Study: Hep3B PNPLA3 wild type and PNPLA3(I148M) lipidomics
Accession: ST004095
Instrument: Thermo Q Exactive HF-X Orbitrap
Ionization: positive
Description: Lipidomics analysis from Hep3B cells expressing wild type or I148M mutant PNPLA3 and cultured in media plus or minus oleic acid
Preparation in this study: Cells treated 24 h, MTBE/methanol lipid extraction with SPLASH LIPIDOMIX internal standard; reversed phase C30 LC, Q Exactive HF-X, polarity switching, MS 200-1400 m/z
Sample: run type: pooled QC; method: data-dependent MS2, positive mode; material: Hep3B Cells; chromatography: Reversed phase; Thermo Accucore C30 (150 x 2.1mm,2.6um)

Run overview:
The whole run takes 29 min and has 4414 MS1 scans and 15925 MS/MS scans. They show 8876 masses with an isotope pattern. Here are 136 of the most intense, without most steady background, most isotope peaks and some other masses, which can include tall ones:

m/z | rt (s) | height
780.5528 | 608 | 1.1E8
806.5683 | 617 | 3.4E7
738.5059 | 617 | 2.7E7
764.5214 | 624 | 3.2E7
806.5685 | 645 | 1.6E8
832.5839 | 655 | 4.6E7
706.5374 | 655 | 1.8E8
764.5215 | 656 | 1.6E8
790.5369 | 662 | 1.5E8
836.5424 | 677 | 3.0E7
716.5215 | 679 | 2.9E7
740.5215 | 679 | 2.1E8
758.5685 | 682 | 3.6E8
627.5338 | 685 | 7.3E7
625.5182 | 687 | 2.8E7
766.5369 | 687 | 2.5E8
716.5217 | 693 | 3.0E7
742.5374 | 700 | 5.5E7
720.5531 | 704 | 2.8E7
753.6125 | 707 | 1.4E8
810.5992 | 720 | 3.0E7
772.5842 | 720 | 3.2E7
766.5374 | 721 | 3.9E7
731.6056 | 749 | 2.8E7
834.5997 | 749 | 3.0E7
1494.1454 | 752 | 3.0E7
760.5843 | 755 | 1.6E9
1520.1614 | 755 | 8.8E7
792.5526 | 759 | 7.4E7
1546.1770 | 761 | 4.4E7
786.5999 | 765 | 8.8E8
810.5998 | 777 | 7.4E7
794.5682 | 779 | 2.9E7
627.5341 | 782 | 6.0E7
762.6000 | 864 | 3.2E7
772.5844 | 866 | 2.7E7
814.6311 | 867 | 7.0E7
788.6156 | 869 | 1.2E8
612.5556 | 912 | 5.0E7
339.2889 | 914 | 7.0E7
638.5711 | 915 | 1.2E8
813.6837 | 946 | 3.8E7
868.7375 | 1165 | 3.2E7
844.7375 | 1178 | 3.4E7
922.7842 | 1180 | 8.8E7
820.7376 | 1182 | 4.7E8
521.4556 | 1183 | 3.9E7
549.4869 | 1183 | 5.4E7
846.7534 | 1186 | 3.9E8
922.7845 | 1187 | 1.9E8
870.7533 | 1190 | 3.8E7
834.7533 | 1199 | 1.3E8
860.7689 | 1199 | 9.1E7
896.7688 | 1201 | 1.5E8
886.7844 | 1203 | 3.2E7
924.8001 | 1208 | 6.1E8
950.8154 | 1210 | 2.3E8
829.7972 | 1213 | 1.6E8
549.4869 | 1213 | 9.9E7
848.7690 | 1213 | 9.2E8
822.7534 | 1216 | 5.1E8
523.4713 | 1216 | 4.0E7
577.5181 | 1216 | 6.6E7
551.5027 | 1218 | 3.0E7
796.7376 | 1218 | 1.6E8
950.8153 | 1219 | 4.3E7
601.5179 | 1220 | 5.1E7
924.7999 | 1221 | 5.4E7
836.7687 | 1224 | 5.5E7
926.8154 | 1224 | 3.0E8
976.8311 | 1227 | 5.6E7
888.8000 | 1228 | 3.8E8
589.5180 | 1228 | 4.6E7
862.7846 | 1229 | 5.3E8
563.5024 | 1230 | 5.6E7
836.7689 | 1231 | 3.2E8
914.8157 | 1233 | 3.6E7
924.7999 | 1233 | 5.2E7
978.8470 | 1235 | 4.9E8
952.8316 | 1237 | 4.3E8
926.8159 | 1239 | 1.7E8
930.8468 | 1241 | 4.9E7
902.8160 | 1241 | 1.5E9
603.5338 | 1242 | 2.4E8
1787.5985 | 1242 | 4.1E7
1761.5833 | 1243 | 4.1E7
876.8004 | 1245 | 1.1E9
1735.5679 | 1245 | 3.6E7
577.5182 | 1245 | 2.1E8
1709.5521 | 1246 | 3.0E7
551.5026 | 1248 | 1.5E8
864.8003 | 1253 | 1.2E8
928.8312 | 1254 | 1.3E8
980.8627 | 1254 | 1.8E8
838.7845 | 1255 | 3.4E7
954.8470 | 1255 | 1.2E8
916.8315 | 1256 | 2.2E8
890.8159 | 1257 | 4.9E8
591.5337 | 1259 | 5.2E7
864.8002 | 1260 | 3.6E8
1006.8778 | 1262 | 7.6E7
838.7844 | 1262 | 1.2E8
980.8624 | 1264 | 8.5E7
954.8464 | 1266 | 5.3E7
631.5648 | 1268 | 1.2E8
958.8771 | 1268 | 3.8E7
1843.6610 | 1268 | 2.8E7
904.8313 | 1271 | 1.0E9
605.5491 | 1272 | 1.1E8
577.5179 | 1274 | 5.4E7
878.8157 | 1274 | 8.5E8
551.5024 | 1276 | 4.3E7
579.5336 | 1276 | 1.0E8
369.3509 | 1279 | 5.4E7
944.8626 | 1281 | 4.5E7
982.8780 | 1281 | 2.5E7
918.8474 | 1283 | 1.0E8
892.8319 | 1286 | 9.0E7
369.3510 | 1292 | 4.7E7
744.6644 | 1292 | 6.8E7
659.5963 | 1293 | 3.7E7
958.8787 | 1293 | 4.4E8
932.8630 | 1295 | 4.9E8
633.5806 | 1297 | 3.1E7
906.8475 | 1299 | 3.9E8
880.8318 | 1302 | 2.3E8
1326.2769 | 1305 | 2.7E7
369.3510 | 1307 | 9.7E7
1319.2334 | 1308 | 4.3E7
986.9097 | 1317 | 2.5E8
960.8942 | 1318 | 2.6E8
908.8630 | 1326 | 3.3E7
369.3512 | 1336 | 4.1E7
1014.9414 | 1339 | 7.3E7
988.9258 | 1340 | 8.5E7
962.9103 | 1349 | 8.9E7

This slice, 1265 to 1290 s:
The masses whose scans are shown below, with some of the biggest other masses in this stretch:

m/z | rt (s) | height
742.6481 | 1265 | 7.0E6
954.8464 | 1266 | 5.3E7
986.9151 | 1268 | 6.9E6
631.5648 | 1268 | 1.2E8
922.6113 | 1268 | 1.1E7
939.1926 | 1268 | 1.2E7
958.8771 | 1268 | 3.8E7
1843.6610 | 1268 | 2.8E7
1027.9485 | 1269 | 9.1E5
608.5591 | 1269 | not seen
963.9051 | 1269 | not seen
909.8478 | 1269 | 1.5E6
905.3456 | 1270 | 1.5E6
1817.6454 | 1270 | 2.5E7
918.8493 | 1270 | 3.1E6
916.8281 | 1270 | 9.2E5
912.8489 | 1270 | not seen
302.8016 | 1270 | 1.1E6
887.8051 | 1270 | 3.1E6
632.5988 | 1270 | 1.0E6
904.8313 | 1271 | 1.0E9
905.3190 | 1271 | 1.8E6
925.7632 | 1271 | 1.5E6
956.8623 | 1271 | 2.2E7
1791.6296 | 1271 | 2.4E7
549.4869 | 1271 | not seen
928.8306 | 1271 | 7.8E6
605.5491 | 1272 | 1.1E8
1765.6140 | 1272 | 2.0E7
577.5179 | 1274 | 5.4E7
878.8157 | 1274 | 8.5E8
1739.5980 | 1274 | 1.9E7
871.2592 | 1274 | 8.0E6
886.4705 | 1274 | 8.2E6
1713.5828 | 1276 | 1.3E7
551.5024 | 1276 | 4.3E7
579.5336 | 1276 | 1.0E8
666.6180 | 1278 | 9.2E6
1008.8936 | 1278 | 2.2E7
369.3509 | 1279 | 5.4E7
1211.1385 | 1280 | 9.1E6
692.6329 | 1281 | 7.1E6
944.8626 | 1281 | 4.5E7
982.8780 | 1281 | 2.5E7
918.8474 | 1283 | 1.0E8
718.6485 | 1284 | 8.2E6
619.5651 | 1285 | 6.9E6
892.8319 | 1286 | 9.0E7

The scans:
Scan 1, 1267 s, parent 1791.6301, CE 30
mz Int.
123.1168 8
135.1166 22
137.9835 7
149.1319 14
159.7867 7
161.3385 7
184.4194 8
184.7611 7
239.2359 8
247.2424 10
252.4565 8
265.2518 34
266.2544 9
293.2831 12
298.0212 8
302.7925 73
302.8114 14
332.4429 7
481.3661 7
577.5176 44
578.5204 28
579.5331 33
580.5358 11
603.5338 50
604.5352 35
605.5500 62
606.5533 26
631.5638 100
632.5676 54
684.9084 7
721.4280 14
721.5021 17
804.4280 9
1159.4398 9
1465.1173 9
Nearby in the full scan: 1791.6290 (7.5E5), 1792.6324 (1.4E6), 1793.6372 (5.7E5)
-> The ion is C114H216NO12+. Another ion of the same compound would help confirm this. Some main peaks are unassigned, so the spectrum may be mixed.

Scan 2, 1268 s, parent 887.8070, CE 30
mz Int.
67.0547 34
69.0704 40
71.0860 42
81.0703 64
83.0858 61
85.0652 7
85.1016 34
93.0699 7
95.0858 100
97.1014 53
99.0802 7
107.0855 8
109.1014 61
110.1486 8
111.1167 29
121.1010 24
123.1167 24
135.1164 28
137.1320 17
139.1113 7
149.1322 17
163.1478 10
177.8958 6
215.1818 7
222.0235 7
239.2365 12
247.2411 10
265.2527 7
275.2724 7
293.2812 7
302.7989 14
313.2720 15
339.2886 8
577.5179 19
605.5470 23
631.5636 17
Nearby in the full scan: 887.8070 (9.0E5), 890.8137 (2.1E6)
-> Ion C57H107O6+, likely [M+H]+ of C57H106O6; structure open. Likely class: Glycerolipids.
Annotated peaks: 67.0547 C5H7+; 69.0704 C5H9+; 71.0860 C5H11+; 81.0703 C6H9+; 83.0858 C6H11+; 85.0652 C5H9O+; 85.1016 C6H13+; 93.0699 C7H9+; 95.0858 C7H11+; 97.1014 C7H13+; 99.0802 C6H11O+; 107.0855 C8H11+; 109.1014 C8H13+; 111.1167 C8H15+; 121.1010 C9H13+; 123.1167 C9H15+; 135.1164 C10H15+; 137.1320 C10H17+; 139.1113 C9H15O+; 149.1322 C11H17+; 163.1478 C12H19+; 239.2365 C16H31O+; 265.2527 C18H33O+

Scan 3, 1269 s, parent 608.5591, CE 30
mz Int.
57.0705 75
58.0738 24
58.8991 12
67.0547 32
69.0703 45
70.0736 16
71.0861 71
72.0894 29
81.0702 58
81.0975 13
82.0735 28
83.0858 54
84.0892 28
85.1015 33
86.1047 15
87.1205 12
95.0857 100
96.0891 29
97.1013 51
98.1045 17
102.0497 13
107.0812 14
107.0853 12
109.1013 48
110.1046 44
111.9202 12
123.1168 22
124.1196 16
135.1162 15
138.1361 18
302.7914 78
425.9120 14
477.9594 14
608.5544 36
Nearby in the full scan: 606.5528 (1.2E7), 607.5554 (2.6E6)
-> No annotation.

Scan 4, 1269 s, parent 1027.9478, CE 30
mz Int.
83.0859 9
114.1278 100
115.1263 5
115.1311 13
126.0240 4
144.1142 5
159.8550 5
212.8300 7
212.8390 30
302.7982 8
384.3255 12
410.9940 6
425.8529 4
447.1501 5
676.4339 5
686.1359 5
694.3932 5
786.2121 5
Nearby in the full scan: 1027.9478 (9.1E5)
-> No confident match or formula.

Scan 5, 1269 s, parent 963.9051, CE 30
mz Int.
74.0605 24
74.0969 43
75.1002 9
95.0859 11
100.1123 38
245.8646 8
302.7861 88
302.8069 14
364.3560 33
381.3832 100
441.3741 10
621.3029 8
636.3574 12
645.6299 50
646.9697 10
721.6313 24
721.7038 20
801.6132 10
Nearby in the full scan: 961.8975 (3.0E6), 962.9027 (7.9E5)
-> Unassigned.

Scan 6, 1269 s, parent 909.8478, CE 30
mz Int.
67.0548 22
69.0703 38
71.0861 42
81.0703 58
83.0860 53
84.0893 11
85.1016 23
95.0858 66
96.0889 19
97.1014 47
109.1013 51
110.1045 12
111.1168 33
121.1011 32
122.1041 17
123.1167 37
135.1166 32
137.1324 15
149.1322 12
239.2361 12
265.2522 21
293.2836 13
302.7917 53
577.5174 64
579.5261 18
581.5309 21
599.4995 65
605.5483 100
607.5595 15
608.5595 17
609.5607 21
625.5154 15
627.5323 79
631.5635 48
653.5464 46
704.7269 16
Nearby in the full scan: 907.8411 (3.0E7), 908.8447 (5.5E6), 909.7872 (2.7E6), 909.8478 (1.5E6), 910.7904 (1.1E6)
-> No confident match or formula. The spectrum may be mixed.

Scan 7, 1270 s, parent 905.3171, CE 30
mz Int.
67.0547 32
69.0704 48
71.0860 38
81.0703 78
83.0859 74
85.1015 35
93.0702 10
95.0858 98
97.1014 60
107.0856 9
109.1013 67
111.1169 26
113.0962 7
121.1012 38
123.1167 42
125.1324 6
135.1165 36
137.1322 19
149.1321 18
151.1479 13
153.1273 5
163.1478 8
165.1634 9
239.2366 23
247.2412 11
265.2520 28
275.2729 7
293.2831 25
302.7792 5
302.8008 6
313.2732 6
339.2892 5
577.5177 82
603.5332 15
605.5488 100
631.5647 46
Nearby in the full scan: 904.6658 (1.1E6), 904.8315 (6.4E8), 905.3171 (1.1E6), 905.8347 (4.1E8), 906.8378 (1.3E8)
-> No confident match or formula. The spectrum may be mixed.

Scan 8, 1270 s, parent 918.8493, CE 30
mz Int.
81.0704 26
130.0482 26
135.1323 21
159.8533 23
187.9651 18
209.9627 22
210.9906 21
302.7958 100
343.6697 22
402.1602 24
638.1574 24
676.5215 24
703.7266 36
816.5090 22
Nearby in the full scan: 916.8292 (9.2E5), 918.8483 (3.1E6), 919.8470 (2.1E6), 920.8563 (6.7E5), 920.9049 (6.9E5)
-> The ion is C58H112NO6+. This scan alone may not settle the call. Some main peaks are unassigned, so the spectrum may be mixed.

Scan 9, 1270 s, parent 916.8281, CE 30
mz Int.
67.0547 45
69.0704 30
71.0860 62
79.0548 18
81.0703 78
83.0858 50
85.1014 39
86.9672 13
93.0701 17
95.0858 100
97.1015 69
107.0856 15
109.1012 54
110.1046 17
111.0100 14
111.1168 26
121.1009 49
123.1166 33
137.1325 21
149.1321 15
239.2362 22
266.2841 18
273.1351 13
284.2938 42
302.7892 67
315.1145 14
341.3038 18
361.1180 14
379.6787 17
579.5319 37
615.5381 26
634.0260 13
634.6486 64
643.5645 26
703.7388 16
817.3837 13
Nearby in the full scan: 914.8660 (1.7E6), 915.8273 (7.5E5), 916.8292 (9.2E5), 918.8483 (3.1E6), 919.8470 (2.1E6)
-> Best ion formula, uncertain: C58H110NO6+.
Annotated peaks: 67.0547 C5H7+; 69.0704 C5H9+; 71.0860 C5H11+; 79.0548 C6H7+; 81.0703 C6H9+; 83.0858 C6H11+; 85.1014 C6H13+; 93.0701 C7H9+; 95.0858 C7H11+; 97.1015 C7H13+; 107.0856 C8H11+; 109.1012 C8H13+; 111.1168 C8H15+; 121.1009 C9H13+; 123.1166 C9H15+; 137.1325 C10H17+; 149.1321 C11H17+; 266.2841 C18H36N+

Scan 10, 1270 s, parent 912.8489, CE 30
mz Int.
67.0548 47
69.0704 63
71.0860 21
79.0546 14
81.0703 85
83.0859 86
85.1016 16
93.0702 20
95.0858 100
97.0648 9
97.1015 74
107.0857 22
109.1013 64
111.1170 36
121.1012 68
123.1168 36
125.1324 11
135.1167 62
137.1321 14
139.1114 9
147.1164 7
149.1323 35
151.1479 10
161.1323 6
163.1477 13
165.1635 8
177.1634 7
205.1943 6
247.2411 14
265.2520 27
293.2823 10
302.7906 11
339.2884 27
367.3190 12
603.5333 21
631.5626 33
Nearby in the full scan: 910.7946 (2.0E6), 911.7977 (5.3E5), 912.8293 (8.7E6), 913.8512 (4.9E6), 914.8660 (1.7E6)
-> Unassigned.

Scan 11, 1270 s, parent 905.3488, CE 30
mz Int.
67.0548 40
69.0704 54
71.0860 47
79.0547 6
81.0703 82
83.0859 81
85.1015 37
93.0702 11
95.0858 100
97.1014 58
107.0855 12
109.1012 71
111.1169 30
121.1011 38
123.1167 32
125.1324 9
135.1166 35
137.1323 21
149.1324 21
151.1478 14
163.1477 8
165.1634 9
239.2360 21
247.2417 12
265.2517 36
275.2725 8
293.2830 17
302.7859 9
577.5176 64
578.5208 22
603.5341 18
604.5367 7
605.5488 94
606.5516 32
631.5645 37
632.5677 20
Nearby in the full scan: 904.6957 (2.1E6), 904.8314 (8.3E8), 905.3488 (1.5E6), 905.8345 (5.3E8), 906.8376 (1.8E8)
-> Unassigned. The spectrum may be mixed.

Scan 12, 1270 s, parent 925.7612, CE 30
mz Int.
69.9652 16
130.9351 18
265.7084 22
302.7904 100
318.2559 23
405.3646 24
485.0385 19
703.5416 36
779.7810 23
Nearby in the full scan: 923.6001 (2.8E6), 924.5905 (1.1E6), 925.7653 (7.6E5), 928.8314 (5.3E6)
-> Elutes with scan 2, and the two masses fit one molecule, C57H106O6, as [M+H]+ there and [M+K]+ here. The ion is then C57H106KO6+.

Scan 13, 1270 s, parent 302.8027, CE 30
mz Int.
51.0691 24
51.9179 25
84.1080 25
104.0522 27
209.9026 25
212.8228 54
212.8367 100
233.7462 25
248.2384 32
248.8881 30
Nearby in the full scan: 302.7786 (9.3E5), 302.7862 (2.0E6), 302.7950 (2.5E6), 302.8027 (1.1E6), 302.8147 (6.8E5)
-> Reads as inorganic or metal-containing ion. The spectrum may be mixed.

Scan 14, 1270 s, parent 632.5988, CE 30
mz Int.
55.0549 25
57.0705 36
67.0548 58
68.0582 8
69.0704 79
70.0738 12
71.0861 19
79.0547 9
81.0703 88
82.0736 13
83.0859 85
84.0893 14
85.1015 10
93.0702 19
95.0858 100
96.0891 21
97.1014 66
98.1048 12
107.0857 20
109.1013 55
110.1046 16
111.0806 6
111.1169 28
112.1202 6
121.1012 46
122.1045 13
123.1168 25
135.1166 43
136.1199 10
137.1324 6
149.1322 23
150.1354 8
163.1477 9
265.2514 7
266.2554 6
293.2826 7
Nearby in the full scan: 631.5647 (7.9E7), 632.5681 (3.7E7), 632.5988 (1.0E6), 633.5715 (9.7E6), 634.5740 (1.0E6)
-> Unknown. The spectrum may be mixed.

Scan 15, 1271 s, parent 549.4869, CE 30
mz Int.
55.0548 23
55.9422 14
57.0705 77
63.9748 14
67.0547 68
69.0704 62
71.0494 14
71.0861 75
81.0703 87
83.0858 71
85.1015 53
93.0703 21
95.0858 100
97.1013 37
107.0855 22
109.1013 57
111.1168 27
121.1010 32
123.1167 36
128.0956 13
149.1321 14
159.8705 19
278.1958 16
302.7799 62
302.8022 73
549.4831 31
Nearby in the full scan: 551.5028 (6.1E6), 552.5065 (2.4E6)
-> Ion C35H65O4+, likely [M+H-H2O]+ of C35H66O5; structure open.
Annotated peaks: 55.0548 C4H7+; 57.0705 C4H9+; 67.0547 C5H7+; 69.0704 C5H9+; 71.0494 C4H7O+; 71.0861 C5H11+; 81.0703 C6H9+; 83.0858 C6H11+; 85.1015 C6H13+; 93.0703 C7H9+; 95.0858 C7H11+; 97.1013 C7H13+; 107.0855 C8H11+; 109.1013 C8H13+; 111.1168 C8H15+; 121.1010 C9H13+; 123.1167 C9H15+; 149.1321 C11H17+; 549.4831 precursor

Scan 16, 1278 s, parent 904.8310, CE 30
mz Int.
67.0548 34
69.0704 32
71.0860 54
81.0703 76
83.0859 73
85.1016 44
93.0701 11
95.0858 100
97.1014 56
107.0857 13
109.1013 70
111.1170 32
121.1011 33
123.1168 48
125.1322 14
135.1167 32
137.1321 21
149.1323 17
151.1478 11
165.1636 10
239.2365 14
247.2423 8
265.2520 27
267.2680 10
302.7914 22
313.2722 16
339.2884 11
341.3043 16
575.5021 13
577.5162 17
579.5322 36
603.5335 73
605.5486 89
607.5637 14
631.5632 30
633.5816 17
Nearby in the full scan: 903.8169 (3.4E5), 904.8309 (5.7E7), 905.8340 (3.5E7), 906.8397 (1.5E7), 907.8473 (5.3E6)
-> Comes out with scan 2, and the two masses fit one molecule, C57H106O6, as [M+H]+ there and [M+NH4]+ here. [M+NH4]+ of TG 54:2, C57H106O6 (rule-based lipid annotation).
Annotated peaks: 67.0548 C5H7+; 69.0704 C5H9+; 71.0860 C5H11+; 81.0703 C6H9+; 83.0859 C6H11+; 85.1016 C6H13+; 93.0701 C7H9+; 95.0858 C7H11+; 97.1014 C7H13+; 107.0857 C8H11+; 109.1013 C8H13+; 111.1170 C8H15+; 121.1011 C9H13+; 123.1168 C9H15+; 125.1322 C9H17+; 135.1167 C10H15+; 137.1321 C10H17+; 149.1323 C11H17+; 151.1478 C11H19+; 165.1636 C12H21+; 239.2365 C16H31O+; 247.2423 C18H31+; 267.2680 C18H35O+; 633.5816 C41H77O4+

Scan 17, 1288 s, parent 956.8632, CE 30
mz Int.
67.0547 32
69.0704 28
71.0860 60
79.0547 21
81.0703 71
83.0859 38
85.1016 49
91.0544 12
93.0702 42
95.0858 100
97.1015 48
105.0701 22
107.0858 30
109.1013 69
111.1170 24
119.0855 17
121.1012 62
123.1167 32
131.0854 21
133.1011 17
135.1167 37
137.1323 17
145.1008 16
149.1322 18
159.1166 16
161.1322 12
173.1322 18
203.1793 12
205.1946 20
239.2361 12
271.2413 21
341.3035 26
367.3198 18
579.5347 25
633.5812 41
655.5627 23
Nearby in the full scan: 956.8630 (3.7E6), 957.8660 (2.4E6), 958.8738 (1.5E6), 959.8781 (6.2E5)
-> Ion C61H114NO6+, likely [M+NH4]+ of C61H110O6; structure open.
Annotated peaks: 67.0547 C5H7+; 69.0704 C5H9+; 71.0860 C5H11+; 79.0547 C6H7+; 81.0703 C6H9+; 83.0859 C6H11+; 85.1016 C6H13+; 91.0544 C7H7+; 93.0702 C7H9+; 95.0858 C7H11+; 97.1015 C7H13+; 105.0701 C8H9+; 107.0858 C8H11+; 109.1013 C8H13+; 111.1170 C8H15+; 119.0855 C9H11+; 121.1012 C9H13+; 123.1167 C9H15+; 131.0854 C10H11+; 133.1011 C10H13+; 135.1167 C10H15+; 137.1323 C10H17+; 145.1008 C11H13+; 149.1322 C11H17+; 159.1166 C12H15+; 161.1322 C12H17+; 173.1322 C13H17+; 203.1793 C15H23+; 205.1946 C15H25+; 579.5347 C37H71O4+; 633.5812 C41H77O4+

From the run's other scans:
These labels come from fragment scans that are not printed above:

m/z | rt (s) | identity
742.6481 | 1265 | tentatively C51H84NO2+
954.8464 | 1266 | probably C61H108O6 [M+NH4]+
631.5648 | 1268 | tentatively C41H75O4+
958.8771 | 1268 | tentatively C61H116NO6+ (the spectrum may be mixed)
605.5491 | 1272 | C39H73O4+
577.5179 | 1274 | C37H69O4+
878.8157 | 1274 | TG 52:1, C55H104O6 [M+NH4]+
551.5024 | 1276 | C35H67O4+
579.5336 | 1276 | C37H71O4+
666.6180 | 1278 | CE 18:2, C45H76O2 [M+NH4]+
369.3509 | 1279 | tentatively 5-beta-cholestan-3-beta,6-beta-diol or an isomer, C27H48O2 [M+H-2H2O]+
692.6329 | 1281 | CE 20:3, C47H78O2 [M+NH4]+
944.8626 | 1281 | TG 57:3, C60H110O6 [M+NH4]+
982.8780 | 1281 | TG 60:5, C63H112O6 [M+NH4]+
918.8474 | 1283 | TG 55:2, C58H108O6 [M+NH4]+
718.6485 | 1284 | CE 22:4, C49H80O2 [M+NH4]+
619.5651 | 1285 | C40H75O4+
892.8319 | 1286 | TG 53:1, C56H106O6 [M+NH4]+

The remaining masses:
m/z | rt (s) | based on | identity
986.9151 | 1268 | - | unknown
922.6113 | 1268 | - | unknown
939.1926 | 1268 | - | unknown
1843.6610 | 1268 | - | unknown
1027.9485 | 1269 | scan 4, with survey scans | probably an isotope peak of 1026.9386
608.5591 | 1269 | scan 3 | unknown
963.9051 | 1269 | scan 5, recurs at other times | unknown (perhaps background, or a peak's tail)
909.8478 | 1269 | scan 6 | unknown
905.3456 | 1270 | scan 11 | unknown
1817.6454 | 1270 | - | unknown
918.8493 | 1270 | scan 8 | probably C58H112NO6+ (the spectrum may be mixed)
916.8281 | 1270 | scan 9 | tentatively C58H110NO6+
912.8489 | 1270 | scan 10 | unknown
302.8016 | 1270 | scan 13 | probably an inorganic or metal-containing ion
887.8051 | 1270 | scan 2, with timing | probably [M+H]+ of the molecule that gives 904.8313 (TG 54:2)
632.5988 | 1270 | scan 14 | unknown
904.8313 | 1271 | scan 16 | TG 54:2, C57H106O6 [M+NH4]+
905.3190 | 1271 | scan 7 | unknown
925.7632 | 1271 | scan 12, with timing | probably [M+K]+ of the molecule that gives 904.8313 (TG 54:2)
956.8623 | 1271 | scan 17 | probably C61H110O6 [M+NH4]+
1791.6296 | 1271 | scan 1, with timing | probably [2M+NH4]+ of the molecule that gives 904.8313 (TG 54:2)
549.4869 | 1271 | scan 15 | probably C35H66O5 [M+H-H2O]+ (not in the survey scan, so doubtful)
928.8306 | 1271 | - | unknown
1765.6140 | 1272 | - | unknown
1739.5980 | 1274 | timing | probably [2M+NH4]+ of the molecule that gives 878.8157 (TG 52:1)
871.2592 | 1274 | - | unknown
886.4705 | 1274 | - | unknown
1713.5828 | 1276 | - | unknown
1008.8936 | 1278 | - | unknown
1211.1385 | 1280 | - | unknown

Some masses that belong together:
- At 1271 s, 4 masses probably come from one molecule, TG 54:2 (C57H106O6): 904.8313 [M+NH4]+, 887.8051 [M+H]+, 925.7632 [M+K]+ and 1791.6296 [2M+NH4]+.
- At 1274 s, 2 masses probably come from one molecule, TG 52:1 (C55H104O6): 878.8157 [M+NH4]+ and 1739.5980 [2M+NH4]+.